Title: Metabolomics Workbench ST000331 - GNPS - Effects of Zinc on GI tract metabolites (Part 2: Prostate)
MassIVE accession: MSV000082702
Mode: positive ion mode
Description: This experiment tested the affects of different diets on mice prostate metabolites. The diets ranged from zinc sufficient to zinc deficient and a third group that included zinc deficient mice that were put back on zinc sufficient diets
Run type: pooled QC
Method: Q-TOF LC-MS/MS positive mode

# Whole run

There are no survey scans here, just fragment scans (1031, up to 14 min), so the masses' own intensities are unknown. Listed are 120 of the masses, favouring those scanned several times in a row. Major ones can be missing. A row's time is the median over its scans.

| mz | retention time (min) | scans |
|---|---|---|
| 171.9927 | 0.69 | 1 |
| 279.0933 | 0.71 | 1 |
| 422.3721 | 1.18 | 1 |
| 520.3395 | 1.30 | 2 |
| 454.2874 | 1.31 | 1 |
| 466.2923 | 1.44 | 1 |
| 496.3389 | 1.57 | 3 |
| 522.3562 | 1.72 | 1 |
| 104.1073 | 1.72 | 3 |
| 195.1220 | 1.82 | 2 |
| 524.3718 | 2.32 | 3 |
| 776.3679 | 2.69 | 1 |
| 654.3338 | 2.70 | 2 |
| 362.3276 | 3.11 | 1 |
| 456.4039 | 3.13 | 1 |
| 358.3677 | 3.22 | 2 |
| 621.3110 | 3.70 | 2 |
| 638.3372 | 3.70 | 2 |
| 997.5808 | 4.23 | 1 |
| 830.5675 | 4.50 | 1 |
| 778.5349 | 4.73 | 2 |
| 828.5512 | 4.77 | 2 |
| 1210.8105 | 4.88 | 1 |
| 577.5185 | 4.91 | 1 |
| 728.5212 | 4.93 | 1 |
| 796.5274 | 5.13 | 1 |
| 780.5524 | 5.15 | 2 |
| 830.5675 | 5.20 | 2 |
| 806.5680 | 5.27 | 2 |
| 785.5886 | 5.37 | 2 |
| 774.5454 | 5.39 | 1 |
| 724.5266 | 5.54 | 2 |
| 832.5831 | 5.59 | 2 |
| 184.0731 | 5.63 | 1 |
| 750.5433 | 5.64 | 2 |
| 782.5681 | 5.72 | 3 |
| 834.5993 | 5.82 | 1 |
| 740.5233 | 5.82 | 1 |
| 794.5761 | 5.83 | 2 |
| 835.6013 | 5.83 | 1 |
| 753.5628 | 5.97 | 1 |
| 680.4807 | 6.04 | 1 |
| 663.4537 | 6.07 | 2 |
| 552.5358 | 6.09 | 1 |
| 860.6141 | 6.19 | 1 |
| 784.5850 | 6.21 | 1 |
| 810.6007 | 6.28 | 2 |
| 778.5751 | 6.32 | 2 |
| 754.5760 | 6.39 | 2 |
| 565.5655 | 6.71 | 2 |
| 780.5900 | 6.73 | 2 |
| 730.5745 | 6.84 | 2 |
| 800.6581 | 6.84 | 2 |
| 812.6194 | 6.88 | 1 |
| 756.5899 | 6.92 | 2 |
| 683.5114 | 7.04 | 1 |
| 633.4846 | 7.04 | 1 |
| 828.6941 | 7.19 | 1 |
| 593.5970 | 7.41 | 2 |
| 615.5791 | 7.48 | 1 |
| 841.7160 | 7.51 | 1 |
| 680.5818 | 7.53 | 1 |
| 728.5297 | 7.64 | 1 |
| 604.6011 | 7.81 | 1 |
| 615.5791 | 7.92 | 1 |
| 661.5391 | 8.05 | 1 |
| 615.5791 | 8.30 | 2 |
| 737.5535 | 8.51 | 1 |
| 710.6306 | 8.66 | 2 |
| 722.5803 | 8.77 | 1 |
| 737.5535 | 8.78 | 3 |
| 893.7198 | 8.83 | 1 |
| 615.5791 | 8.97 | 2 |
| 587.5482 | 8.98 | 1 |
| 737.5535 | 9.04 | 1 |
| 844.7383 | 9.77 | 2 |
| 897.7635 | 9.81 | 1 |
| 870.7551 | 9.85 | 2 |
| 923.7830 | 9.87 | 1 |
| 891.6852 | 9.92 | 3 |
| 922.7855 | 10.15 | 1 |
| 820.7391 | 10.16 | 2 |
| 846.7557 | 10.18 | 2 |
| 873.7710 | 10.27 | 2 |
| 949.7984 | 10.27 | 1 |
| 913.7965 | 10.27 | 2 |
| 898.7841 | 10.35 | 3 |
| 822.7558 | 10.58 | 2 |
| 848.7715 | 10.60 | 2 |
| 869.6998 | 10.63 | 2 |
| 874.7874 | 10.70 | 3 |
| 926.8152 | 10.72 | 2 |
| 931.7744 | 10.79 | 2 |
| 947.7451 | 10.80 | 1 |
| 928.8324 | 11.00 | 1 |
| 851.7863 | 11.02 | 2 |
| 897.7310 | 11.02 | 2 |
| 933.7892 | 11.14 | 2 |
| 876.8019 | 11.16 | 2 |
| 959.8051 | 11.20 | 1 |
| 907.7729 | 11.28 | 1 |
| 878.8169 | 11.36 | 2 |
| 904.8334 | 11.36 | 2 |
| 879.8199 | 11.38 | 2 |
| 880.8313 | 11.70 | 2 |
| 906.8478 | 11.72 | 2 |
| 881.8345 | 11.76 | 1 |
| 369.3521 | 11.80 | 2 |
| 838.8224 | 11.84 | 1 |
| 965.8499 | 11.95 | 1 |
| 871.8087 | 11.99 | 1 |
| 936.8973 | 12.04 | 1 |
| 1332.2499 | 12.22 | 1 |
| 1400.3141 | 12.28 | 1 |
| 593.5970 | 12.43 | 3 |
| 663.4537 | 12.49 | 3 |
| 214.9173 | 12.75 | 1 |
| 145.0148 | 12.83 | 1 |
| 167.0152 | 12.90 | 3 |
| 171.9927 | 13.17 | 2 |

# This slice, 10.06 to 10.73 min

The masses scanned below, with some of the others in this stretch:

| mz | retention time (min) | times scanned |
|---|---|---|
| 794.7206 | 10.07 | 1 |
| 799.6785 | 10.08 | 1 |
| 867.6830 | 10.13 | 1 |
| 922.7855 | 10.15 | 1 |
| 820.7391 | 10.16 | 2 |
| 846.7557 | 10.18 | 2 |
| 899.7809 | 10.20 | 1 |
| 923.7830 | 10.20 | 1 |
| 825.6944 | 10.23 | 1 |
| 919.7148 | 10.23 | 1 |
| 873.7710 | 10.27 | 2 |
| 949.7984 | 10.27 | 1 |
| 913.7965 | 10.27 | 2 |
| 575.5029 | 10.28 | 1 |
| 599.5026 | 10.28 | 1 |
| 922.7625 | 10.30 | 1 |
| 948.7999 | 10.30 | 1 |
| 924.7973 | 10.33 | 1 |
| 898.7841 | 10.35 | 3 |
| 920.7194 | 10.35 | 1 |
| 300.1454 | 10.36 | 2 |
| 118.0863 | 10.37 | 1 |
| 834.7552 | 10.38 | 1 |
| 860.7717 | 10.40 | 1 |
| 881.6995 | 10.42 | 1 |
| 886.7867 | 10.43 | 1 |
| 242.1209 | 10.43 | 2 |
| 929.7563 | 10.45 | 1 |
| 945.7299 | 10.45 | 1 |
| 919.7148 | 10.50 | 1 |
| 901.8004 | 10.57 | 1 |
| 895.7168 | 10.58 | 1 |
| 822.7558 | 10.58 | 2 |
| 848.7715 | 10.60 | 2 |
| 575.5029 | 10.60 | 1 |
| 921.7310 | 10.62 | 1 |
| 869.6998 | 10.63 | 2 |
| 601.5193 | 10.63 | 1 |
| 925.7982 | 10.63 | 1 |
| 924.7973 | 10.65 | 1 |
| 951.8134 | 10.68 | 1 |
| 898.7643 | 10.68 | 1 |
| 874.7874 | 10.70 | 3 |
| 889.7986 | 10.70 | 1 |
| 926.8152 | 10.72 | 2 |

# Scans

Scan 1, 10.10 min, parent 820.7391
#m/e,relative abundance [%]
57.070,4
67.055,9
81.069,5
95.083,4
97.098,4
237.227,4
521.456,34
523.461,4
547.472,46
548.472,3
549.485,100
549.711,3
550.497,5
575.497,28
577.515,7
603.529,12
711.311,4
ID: Lipid: TG 48:2 (C51H94O6, [M+NH4]+).
Peaks:
547.472 C35H63O4+
521.456 C33H61O4+
67.055 C5H7+
57.070 C4H9+

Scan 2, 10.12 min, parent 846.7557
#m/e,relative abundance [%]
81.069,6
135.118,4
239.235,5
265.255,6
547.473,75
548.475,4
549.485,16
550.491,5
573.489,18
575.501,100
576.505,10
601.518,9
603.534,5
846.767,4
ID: triacylglycerol; TG 50:3; C53H96O6; [M+NH4]+. Only the total of carbons and double bonds is known.
Peaks:
603.534 C39H71O4+
601.518 C39H69O4+
573.489 C37H65O4+
547.473 C35H63O4+

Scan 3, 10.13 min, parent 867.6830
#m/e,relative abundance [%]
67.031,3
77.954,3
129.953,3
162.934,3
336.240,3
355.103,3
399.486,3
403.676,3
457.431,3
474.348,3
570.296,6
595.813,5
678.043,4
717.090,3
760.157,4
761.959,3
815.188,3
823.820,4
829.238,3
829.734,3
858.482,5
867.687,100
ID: Elutes with scan 2, and the two masses fit one molecule, C53H96O6, as [M+NH4]+ there and [M+K]+ here. That would make the ion C53H96KO6+.

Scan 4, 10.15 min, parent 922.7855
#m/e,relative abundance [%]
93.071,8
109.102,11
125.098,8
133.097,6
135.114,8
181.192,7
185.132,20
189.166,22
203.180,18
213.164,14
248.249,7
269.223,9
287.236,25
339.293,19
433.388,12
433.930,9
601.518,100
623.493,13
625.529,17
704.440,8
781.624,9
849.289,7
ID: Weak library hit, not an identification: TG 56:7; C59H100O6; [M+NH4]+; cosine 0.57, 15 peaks.

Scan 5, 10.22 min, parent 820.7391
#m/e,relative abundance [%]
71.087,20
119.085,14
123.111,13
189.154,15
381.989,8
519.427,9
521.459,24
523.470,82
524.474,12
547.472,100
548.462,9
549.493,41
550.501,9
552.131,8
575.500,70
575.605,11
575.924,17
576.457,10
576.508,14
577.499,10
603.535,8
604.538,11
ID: Level 3: TG 48:2 | C51H94O6 | [M+NH4]+. Sum composition; the individual chains are not resolved.
Peaks:
603.535 C39H71O4+
547.472 C35H63O4+
119.085 C9H11+

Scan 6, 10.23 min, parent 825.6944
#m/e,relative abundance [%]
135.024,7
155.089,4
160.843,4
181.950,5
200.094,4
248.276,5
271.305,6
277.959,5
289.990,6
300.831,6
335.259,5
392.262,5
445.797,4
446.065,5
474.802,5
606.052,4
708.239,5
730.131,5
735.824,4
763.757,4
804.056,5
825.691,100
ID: Comes out with scan 1, and together they fit one molecule, C51H94O6, as [M+NH4]+ there and [M+Na]+ here. So this ion is probably C51H94NaO6+.

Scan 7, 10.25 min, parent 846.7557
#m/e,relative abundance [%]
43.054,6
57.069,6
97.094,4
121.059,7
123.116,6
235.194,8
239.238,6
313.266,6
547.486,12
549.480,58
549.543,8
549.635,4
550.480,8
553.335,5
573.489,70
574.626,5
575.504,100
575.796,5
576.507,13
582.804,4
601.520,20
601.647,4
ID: [M+NH4]+ of TG 50:3, C53H96O6 (rule-based lipid annotation).
Peaks:
601.520 C39H69O4+
575.504 C37H67O4+
573.489 C37H65O4+
549.635 C39H81+
123.116 C9H15+
57.069 C4H9+
43.054 C3H7+

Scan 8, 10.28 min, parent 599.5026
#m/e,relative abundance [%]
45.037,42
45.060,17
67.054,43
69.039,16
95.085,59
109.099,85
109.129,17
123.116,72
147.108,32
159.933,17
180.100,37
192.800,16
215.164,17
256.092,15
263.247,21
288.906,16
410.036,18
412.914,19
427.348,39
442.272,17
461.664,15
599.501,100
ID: Unknown.

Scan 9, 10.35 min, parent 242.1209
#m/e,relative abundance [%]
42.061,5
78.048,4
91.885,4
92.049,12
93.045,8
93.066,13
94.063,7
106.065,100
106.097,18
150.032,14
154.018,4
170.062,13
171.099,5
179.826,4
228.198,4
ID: Unassigned.

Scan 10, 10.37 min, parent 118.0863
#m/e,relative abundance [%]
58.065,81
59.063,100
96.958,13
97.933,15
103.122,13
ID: Best ion formula, uncertain: C5H12NO2+. Much of the strong signal is not assigned to this ion.

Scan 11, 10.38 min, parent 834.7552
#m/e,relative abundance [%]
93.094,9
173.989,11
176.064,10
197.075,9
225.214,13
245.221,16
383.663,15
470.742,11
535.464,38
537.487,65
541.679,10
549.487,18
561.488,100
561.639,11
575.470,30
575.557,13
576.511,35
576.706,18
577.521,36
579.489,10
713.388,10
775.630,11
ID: Best ion formula, uncertain: C52H100NO6+.

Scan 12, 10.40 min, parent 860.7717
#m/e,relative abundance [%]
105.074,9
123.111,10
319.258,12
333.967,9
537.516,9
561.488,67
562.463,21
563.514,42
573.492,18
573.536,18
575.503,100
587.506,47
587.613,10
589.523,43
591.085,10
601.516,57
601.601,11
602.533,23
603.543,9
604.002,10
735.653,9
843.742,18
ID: Lipid: TG 51:3 (C54H98O6, [M+NH4]+).
Peaks:
843.742 C54H99O6+ loss of NH3
587.613 C41H79O+
575.503 C37H67O4+
561.488 C36H65O4+

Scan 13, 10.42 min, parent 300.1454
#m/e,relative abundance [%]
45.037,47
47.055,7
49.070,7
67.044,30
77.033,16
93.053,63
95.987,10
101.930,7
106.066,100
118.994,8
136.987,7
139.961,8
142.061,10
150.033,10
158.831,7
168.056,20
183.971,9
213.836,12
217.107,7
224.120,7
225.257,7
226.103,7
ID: No annotation.

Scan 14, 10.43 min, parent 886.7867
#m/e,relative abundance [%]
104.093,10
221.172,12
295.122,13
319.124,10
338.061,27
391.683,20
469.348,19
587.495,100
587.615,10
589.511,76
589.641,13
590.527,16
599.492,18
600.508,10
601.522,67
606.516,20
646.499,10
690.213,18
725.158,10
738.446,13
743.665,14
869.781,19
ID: Best ion formula, uncertain: C56H104NO6+.

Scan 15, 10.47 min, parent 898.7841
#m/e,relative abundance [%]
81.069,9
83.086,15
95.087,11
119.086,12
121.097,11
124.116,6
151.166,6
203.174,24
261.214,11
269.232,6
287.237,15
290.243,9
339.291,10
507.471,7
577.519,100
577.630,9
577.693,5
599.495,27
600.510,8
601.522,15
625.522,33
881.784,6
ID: Unassigned.

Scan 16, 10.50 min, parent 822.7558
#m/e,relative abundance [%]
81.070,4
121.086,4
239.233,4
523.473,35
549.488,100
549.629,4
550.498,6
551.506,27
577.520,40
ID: triacylglycerol; TG 48:1; C51H96O6; [M+NH4]+.
Peaks:
577.520 C37H69O4+
549.488 C35H65O4+
523.473 C33H63O4+
81.070 C6H9+

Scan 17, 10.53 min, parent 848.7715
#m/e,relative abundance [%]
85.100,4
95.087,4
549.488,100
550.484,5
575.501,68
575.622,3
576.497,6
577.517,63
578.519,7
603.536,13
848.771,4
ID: Lipid: TG 50:2 (C53H98O6, [M+NH4]+).
Peaks:
848.771 precursor
603.536 C39H71O4+
576.497 C36H66NO4+
550.484 C34H64NO4+
549.488 C35H65O4+

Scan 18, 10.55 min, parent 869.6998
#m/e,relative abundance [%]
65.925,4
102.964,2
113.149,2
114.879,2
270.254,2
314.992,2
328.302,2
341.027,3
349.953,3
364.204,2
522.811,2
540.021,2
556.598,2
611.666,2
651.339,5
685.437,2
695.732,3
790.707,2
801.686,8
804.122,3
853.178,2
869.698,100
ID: Comes out with scan 17, and together they fit one molecule, C53H98O6, as [M+NH4]+ there and [M+K]+ here. So this ion is probably C53H98KO6+.

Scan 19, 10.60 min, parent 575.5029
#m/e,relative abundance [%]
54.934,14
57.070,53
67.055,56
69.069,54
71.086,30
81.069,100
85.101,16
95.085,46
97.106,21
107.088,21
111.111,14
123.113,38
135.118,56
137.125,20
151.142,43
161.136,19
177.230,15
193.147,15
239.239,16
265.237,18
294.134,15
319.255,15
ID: Best ion formula, uncertain: C37H67O4+. The call may need more than this one scan.

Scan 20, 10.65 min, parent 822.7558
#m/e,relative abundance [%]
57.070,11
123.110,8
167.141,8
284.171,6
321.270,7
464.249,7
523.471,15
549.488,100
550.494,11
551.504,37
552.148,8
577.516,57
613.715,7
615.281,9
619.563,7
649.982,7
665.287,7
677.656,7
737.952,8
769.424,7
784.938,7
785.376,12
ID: [M+NH4]+ of TG 48:1, C51H96O6 (rule-based lipid annotation).
Peaks:
551.504 C35H67O4+
549.488 C35H65O4+
523.471 C33H63O4+
57.070 C4H9+

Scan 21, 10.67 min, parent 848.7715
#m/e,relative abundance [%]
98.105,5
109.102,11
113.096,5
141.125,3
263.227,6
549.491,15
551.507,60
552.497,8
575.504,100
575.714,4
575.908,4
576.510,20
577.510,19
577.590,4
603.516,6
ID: Likely formula C53H98O6 ([M+NH4]+, ion C53H102NO6+). (p = 0.93). Likely class: Glycerolipids.
Peaks:
575.504 C37H67O4+
552.497 C34H66NO4+
113.096 C7H13O+
109.102 C8H13+

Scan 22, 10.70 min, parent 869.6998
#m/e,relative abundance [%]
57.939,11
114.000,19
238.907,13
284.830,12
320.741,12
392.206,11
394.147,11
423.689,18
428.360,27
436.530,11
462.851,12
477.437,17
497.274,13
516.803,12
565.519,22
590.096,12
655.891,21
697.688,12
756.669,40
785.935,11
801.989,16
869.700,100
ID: Appears at about the same time as scan 17, and together they fit one molecule, C53H98O6, as [M+NH4]+ there and [M+K]+ here. So this ion is probably C53H98KO6+.

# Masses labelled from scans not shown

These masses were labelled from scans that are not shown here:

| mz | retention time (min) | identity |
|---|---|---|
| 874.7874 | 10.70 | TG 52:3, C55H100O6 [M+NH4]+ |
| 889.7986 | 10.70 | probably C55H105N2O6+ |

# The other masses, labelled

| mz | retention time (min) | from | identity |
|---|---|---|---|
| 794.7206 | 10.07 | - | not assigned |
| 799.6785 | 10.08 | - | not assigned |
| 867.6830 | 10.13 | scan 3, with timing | probably [M+K]+ of the molecule that gives 846.7557 (TG 50:3) |
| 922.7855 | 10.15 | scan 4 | not assigned |
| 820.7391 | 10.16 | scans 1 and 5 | TG 48:2, C51H94O6 [M+NH4]+ |
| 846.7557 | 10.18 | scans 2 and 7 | TG 50:3, C53H96O6 [M+NH4]+ |
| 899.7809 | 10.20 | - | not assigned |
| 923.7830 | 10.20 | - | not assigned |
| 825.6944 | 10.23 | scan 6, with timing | probably [M+Na]+ of the molecule that gives 820.7391 (TG 48:2) |
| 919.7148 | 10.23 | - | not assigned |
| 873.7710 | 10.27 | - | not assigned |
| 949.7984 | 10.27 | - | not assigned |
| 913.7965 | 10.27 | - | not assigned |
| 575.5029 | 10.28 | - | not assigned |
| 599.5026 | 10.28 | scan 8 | not assigned |
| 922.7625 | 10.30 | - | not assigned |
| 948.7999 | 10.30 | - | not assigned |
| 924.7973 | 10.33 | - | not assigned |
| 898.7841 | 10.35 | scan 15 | not assigned |
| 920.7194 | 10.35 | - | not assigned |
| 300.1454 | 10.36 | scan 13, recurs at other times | not assigned (perhaps background, or a peak's tail) |
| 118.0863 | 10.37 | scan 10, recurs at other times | tentatively C5H12NO2+ (the spectrum may be mixed) (perhaps background, or a peak's tail) |
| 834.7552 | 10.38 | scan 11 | tentatively C52H100NO6+ |
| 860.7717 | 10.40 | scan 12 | TG 51:3, C54H98O6 [M+NH4]+ |
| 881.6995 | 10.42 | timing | probably [M+K]+ of the molecule that gives 860.7717 (TG 51:3) |
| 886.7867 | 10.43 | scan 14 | tentatively C56H104NO6+ |
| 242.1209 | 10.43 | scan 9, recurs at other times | not assigned (perhaps background, or a peak's tail) |
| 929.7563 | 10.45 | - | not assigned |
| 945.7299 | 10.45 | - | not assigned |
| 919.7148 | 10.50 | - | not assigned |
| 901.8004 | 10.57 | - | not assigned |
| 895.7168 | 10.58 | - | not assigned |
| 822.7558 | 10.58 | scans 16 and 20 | TG 48:1, C51H96O6 [M+NH4]+ |
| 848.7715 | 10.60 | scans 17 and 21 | TG 50:2, C53H98O6 [M+NH4]+ |
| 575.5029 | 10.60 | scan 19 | tentatively C37H67O4+ |
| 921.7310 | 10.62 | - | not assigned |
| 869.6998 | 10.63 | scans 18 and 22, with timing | probably [M+K]+ of the molecule that gives 848.7715 (TG 50:2) |
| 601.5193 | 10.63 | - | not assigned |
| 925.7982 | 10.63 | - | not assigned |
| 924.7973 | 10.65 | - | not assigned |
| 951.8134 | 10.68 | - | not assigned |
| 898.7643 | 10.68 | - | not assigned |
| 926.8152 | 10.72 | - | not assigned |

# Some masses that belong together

- At 10.16 min, 2 masses probably come from one molecule, TG 48:2 (C51H94O6): 820.7391 [M+NH4]+ and 825.6944 [M+Na]+.
- At 10.18 min, 2 masses probably come from one molecule, TG 50:3 (C53H96O6): 846.7557 [M+NH4]+ and 867.6830 [M+K]+.
- At 10.40 min, 2 masses probably come from one molecule, TG 51:3 (C54H98O6): 860.7717 [M+NH4]+ and 881.6995 [M+K]+.
- At 10.60 min, 2 masses probably come from one molecule, TG 50:2 (C53H98O6): 848.7715 [M+NH4]+ and 869.6998 [M+K]+.